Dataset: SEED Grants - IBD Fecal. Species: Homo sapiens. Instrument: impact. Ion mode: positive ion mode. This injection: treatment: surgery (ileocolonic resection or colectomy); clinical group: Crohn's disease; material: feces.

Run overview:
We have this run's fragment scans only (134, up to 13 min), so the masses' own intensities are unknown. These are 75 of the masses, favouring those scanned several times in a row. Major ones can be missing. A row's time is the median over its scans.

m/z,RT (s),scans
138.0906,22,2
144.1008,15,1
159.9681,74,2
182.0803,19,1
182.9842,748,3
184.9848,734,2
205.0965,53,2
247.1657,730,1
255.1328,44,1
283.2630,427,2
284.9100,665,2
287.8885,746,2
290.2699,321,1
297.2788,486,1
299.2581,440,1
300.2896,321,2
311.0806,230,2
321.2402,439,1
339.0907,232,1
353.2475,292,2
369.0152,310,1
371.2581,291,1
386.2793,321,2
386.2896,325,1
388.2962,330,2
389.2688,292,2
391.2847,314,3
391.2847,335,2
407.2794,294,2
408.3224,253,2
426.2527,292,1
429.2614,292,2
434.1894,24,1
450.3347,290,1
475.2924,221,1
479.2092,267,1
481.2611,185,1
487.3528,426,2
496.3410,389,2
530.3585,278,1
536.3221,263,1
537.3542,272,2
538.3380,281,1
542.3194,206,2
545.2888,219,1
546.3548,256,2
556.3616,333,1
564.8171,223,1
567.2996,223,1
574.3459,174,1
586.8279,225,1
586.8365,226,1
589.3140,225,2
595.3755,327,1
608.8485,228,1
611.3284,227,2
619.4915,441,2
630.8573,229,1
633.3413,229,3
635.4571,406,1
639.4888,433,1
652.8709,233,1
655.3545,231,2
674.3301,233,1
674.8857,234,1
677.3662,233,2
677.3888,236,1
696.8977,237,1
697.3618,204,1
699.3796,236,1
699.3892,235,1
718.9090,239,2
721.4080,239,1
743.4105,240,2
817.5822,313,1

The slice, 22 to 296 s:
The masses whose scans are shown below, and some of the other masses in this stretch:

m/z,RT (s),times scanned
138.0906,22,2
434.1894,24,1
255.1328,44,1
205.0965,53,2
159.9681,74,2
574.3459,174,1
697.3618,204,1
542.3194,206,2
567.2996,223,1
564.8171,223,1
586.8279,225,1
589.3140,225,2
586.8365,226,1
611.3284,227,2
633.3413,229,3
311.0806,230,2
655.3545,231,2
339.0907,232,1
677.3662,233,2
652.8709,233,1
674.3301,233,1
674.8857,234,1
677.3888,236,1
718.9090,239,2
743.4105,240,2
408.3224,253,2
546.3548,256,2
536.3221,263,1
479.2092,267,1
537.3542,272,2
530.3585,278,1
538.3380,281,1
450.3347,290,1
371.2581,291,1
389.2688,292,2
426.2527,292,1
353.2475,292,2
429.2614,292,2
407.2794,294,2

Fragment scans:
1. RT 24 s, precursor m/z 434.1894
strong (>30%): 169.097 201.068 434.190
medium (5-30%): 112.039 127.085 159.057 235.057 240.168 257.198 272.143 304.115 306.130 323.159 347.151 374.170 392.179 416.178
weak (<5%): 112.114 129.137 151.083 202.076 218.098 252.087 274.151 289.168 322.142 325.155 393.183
Likely formula C17H31N5O4S2 ([M+H]+, ion C17H32N5O4S2+). A better scan would help confirm this.
Fragment ions: 112.039: C5H6NO2+; 127.085: C6H11N2O+; 129.137: C7H17N2+; 159.057: C6H11N2OS+; 169.097: C8H13N2O2+; 218.098: C13H16NS+; 240.168: C12H22N3O2+; 252.087: C13H18NS2+; 274.151: C10H20N5O4+; 289.168: C12H25N4O2S+; 306.130: C12H24N3O2S2+; 347.151: C17H23N4O2S+; 416.178: C17H30N5O3S2+ (H2O lost); 434.190: C17H32N5O4S2+ (precursor)

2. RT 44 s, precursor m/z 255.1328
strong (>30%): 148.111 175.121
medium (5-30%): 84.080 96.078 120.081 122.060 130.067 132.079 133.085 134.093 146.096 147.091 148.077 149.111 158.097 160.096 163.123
Likely formula C12H18N2O4 ([M+H]+, ion C12H19N2O4+).
Fragment ions: 84.080: C5H10N+; 120.081: C8H10N+; 122.060: C7H8NO+; 132.079: C9H10N+; 133.085: C6H13O3+; 146.096: C10H12N+; 147.091: C9H11N2+; 148.111: C10H14N+; 160.096: C7H14NO3+ (C5H5NO lost); 163.123: C10H15N2+ (C2H4O4 lost); 175.121: C11H15N2+ (CH4O4 lost)

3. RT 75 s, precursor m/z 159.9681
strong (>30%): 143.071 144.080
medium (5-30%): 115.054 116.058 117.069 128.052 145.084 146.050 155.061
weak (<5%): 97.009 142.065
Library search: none. Formula: undetermined.

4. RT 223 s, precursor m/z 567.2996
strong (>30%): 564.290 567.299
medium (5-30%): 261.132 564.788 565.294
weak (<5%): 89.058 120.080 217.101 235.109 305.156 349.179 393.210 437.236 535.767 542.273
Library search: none. Formula: undetermined. Low-mass fragments fit 120.080 C8H10N+, 89.058 C4H9O2+.

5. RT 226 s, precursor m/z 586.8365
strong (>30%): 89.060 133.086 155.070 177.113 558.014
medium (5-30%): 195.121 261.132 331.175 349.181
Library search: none. Formula: undetermined. Low-mass fragments fit 155.070 C8H11O3+, 89.060 C4H9O2+. Possible markers: 89.060 (polyethylene glycol unit).

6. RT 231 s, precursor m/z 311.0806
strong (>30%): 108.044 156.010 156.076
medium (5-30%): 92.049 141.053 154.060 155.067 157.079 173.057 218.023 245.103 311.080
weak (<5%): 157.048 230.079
[M+H]+ of C12H14N4O4S, probably Sulfadimethoxine, COc1cc(NS(=O)(=O)c2ccc(N)cc2)nc(OC)n1. Class: Benzene and substituted derivatives.
Structure candidates for C12H14N4O4S [M+H]+, most likely first: 79% Sulfadimethoxine, COc1cc(NS(=O)(=O)c2ccc(N)cc2)nc(OC)n1; 9% sulphamoprine, COc1cc(OC)nc(NS(=O)(=O)c2ccc(N)cc2)n1; 5% Sulfadoxine, COc1ncnc(NS(=O)(=O)c2ccc(N)cc2)c1OC; 7% not listed
Fragment ions: 92.049: C6H6N+ (piece *c1ccc(N)cc1); 108.044: C6H6NO+; 141.053: C7H9O3+; 154.060: C6H8N3O2+ (piece *Nc1cc(OC)nc(OC)n1); 156.010: C6H6NO2S+ (piece *S(=O)(=O)c1ccc(N)cc1); 156.076: C6H10N3O2+ (piece *Nc1cc(OC)nc(OC)n1); 157.048: C7H9O4+; 218.023: C6H8N3O4S+ (piece *S(=O)(=O)Nc1cc(OC)nc(OC)n1); 245.103: C12H13N4O2+ (H2O2S lost); 311.080: C12H15N4O4S+ (precursor)

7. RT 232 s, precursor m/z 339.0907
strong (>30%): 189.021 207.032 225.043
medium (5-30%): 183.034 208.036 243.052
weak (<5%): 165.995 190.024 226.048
Reads as siloxane background ion.

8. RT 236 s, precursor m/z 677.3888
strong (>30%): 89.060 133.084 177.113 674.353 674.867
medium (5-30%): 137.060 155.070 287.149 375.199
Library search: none. Formula: undetermined. Low-mass fragments fit 155.070 C8H11O3+, 89.060 C4H9O2+. Possible markers: 89.060 (polyethylene glycol unit).

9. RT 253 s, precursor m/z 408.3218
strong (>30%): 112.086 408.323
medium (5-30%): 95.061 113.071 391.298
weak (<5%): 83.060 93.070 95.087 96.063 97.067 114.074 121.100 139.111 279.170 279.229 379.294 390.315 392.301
Likely formula C23H41N3O3 ([M+H]+, ion C23H42N3O3+). Class: Fatty Acyls.
Structure candidates for C23H41N3O3 [M+H]+, most likely first: 11% O=C(O)CCCCCCCCCCCCCCCCC(=O)NCCc1cnc[nH]1 (in silico); 9% CCCCCCCCCCCCCCCCC(=O)NC(Cc1ncc[nH]1)C(=O)O; 3% 2-(heptadecanoylamino)-3-(1H-imidazol-5-yl)propanoic acid, CCCCCCCCCCCCCCCCC(=O)NC(Cc1cnc[nH]1)C(=O)O (in silico); 77% not listed
Fragment ions: 83.060: C4H7N2+; 93.070: C7H9+; 95.061: C5H7N2+; 112.086: C5H10N3+; 113.071: C5H9N2O+; 121.100: C9H13+; 139.111: C9H15O+; 279.170: C15H23N2O3+; 279.229: C18H31O2+; 379.294: C22H39N2O3+ (CH3N lost); 408.323: C23H42N3O3+ (precursor)

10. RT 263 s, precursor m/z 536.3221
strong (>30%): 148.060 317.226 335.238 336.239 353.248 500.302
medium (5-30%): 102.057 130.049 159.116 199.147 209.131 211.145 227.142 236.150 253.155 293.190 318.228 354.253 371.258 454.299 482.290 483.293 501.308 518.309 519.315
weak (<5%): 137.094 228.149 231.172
Likely formula C29H45NO8 ([M+H]+, ion C29H46NO8+). Class: Steroids and steroid derivatives.
Structure candidates for C29H45NO8 [M+H]+, most likely first: 16% CC(CCC(=O)NC(CCC(=O)O)C(=O)O)C1CCC2C3C(=O)CC4CC(O)CCC4(C)C3CC(O)C12C (in silico); 84% not listed
Fragment ions: 130.049: C5H8NO3+; 148.060: C5H10NO4+; 159.116: C12H15+; 199.147: C15H19+; 209.131: C16H17+; 227.142: C16H19O+; 231.172: C16H23O+; 293.190: C21H25O+; 353.248: C24H33O2+; 482.290: C29H40NO5+ (3 H2O lost); 501.308: C29H43NO6+•; 518.309: C29H44NO7+ (H2O lost)

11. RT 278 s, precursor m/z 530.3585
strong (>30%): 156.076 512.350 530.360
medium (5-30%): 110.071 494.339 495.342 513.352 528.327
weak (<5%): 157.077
Likely His-DCA, CC(CCC(=O)NC(Cc1cnc[nH]1)C(=O)O)C1CCC2C3CCC4CC(O)CCC4(C)C3CC(O)C12C or a close isomer (C30H47N3O5, [M+H]+). Class: Steroids and steroid derivatives.
Fragment ions: 110.071: C5H8N3+; 156.076: C6H10N3O2+; 530.360: C30H48N3O5+ (precursor)

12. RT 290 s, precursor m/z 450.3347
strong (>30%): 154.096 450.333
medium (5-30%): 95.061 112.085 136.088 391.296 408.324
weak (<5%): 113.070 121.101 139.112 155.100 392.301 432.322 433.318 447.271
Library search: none. Formula: undetermined. Neutral losses: H2O to 432.322. Low-mass fragments fit 154.096 C7H12N3O+, 121.101 C9H13+, 113.070 C5H9N2O+.

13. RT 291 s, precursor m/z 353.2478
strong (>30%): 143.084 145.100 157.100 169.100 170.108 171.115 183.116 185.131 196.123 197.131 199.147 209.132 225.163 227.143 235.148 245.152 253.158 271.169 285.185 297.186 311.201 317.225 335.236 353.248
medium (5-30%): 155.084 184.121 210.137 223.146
Ion formula C24H33O2+; adduct and structure open. Class: Steroids and steroid derivatives. Possibly formed in the source.
Fragment ions: 143.084: C11H11+; 145.100: C11H13+; 155.084: C12H11+; 157.100: C12H13+; 169.100: C13H13+; 170.108: C13H14+•; 171.115: C13H15+; 183.116: C14H15+; 185.131: C14H17+; 196.123: C15H16+•; 197.131: C15H17+; 199.147: C15H19+; 209.132: C16H17+; 223.146: C17H19+; 225.163: C17H21+; 227.143: C16H19O+; 235.148: C18H19+; 245.152: C16H21O2+; 253.158: C18H21O+; 271.169: C18H23O2+ (C6H10 lost); 285.185: C19H25O2+ (C5H8 lost); 311.201: C21H27O2+ (C3H6 lost); 317.225: C24H29+ (2 H2O lost); 335.236: C24H31O+ (H2O lost); 353.248: C24H33O2+ (precursor)

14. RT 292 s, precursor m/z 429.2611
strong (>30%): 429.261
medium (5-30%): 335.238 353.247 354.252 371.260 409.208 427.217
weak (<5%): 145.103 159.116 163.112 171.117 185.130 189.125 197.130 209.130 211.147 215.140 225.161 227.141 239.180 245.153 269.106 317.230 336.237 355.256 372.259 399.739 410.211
[M+Na]+ of C24H38O5; best candidate, uncertain: 7-Ketodeoxycholic acid, CC(CCC(=O)O)C1CCC2C3C(=O)CC4CC(O)CCC4(C)C3CC(O)C12C.

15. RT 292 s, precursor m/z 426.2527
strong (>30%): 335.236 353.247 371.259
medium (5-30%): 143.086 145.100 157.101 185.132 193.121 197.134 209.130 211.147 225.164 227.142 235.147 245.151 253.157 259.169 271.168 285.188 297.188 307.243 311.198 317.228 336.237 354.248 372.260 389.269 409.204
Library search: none. Formula: undetermined. Low-mass fragments fit 157.101 C12H13+, 145.100 C11H13+.

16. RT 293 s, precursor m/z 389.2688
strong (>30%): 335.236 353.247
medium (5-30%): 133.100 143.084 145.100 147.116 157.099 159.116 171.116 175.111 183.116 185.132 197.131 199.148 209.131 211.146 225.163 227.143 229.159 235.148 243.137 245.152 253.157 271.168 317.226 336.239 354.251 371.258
[M+H-H2O]+ of C24H38O5, probably 7-Ketodeoxycholic acid, CC(CCC(=O)O)C1CCC2C3C(=O)CC4CC(O)CCC4(C)C3CC(O)C12C. Class: Steroids and steroid derivatives.
Structure candidates, most likely first: 74% 7-Ketodeoxycholic acid, CC(CCC(=O)O)C1CCC2C3C(=O)CC4CC(O)CCC4(C)C3CC(O)C12C as [M+H-H2O]+; 4% 9(11),(5beta)-Cholenic acid-3alpha-ol-12-one, CC(CCC(=O)O)C1CCC2C3CCC4CC(O)CCC4(C)C3=CC(=O)C12C as [M+H]+; 22% not listed
Fragment ions: 133.100: C10H13+; 143.084: C11H11+; 145.100: C11H13+; 147.116: C11H15+; 157.099: C12H13+; 159.116: C12H15+; 171.116: C13H15+; 175.111: C12H15O+; 183.116: C14H15+; 185.132: C14H17+; 197.131: C15H17+; 199.148: C15H19+; 209.131: C16H17+; 211.146: C16H19+; 225.163: C17H21+; 227.143: C16H19O+; 229.159: C16H21O+; 243.137: C16H19O2+; 245.152: C16H21O2+; 271.168: C18H23O2+; 317.226: C24H29+; 335.236: C24H31O+ (3 H2O lost); 353.247: C24H33O2+ (2 H2O lost); 371.258: C24H35O3+ (H2O lost)

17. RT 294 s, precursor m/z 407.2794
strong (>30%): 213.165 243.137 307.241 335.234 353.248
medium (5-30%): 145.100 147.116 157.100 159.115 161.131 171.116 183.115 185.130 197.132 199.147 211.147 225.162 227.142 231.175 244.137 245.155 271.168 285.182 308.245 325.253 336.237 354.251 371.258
Appears at about the same time as scan 16, and together they fit one molecule, C24H38O5, as [M+H-H2O]+ there and [M+H]+ here. From this scan alone: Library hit: 3-alpha-7-beta-12-keto; C24H38O5; [M+H]+; CC(CCC(=O)O)C1CCC2C3C(O)CC4CC(O)CCC4(C)C3CC(=O)C12C. Stereochemistry is not determined. (Steroids and steroid derivatives).
Fragment ions: 145.100: C11H13+; 147.116: C11H15+; 157.100: C12H13+; 159.115: C12H15+; 161.131: C12H17+; 171.116: C13H15+; 183.115: C14H15+; 185.130: C14H17+; 197.132: C15H17+; 199.147: C15H19+; 211.147: C16H19+; 307.241: C23H31+; 325.253: C23H33O+; 335.234: C24H31O+; 353.248: C24H33O2+ (3 H2O lost); 371.258: C24H35O3+ (2 H2O lost)

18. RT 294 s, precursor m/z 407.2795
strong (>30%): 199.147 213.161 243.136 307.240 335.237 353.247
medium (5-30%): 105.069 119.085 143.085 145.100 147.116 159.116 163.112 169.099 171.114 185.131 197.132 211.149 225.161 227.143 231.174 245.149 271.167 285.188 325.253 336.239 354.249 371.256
Comes out with scan 16, and the two masses fit one molecule, C24H38O5, as [M+H-H2O]+ there and [M+H]+ here. Going by this scan only: 3-alpha-7-beta-12-keto, C24H38O5, [M+H]+, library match (level 2). SMILES CC(CCC(=O)O)C1CCC2C3C(O)CC4CC(O)CCC4(C)C3CC(=O)C12C Isomers are not excluded. Class: Lipids and lipid-like molecules > Steroids and steroid derivatives.
Fragment ions: 105.069: C8H9+; 119.085: C9H11+; 143.085: C11H11+; 145.100: C11H13+; 147.116: C11H15+; 159.116: C12H15+; 163.112: C11H15O+; 185.131: C14H17+; 197.132: C15H17+; 199.147: C15H19+; 213.161: C16H21+; 231.174: C16H23O+; 307.240: C23H31+; 335.237: C24H31O+; 353.247: C24H33O2+ (3 H2O lost); 371.256: C24H35O3+ (2 H2O lost)

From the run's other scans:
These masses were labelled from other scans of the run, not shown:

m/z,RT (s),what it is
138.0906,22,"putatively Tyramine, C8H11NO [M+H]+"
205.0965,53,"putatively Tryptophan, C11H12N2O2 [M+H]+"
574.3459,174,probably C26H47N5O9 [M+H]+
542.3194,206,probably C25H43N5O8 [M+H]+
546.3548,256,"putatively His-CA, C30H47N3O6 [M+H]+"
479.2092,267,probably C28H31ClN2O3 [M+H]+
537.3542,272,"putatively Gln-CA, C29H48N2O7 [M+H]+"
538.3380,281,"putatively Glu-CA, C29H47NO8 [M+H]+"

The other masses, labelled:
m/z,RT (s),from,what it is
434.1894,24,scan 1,probably C17H31N5O4S2 [M+H]+
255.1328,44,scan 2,probably C12H18N2O4 [M+H]+
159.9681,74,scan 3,no label
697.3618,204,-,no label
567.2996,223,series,"likely an ethoxylated polymer, in a series 44.026 Da apart in neutral mass"
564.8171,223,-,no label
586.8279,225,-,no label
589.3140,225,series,"likely an ethoxylated polymer, in a series 44.026 Da apart in neutral mass"
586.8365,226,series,"likely an ethoxylated polymer, in a series 44.026 Da apart in neutral mass"
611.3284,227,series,"likely an ethoxylated polymer, in a series 44.026 Da apart in neutral mass"
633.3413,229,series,"likely an ethoxylated polymer, in a series 44.026 Da apart in neutral mass"
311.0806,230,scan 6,"likely Sulfadimethoxine, C12H14N4O4S [M+H]+, often an added standard"
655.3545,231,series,"likely an ethoxylated polymer, in a series 44.026 Da apart in neutral mass"
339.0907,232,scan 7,probably a siloxane background ion
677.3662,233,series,"likely an ethoxylated polymer, in a series 44.026 Da apart in neutral mass"
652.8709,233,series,"likely an ethoxylated polymer, in a series 44.026 Da apart in neutral mass"
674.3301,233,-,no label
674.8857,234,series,"likely an ethoxylated polymer, in a series 44.026 Da apart in neutral mass"
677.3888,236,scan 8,no label
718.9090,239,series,"likely an ethoxylated polymer, in a series 44.026 Da apart in neutral mass"
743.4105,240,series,"likely an ethoxylated polymer, in a series 44.026 Da apart in neutral mass"
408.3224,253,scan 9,probably C23H41N3O3 [M+H]+
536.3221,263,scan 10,probably C29H45NO8 [M+H]+
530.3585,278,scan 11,"likely His-DCA or an isomer, C30H47N3O5 [M+H]+"
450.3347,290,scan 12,no label
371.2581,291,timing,probably [M+H-2H2O]+ of the molecule that gives 407.2794 (putatively 3-alpha-7-beta-12-keto)
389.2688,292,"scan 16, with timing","likely 7-Ketodeoxycholic acid, C24H38O5 [M+H-H2O]+, though it may just be [M+H-H2O]+ of the molecule that gives 407.2794 (putatively 3-alpha-7-beta-12-keto)"
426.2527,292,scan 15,no label
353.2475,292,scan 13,C24H33O2+
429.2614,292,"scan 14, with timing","tentatively 7-Ketodeoxycholic acid, C24H38O5 [M+Na]+, though it may just be [M+Na]+ of the molecule that gives 407.2794 (putatively 3-alpha-7-beta-12-keto)"
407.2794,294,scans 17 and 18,"putatively 3-alpha-7-beta-12-keto, C24H38O5 [M+H]+"

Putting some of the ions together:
- At 294 s, 2 masses probably come from one molecule, putatively 3-alpha-7-beta-12-keto (C24H38O5): 407.2794 [M+H]+ and 371.2581 [M+H-2H2O]+.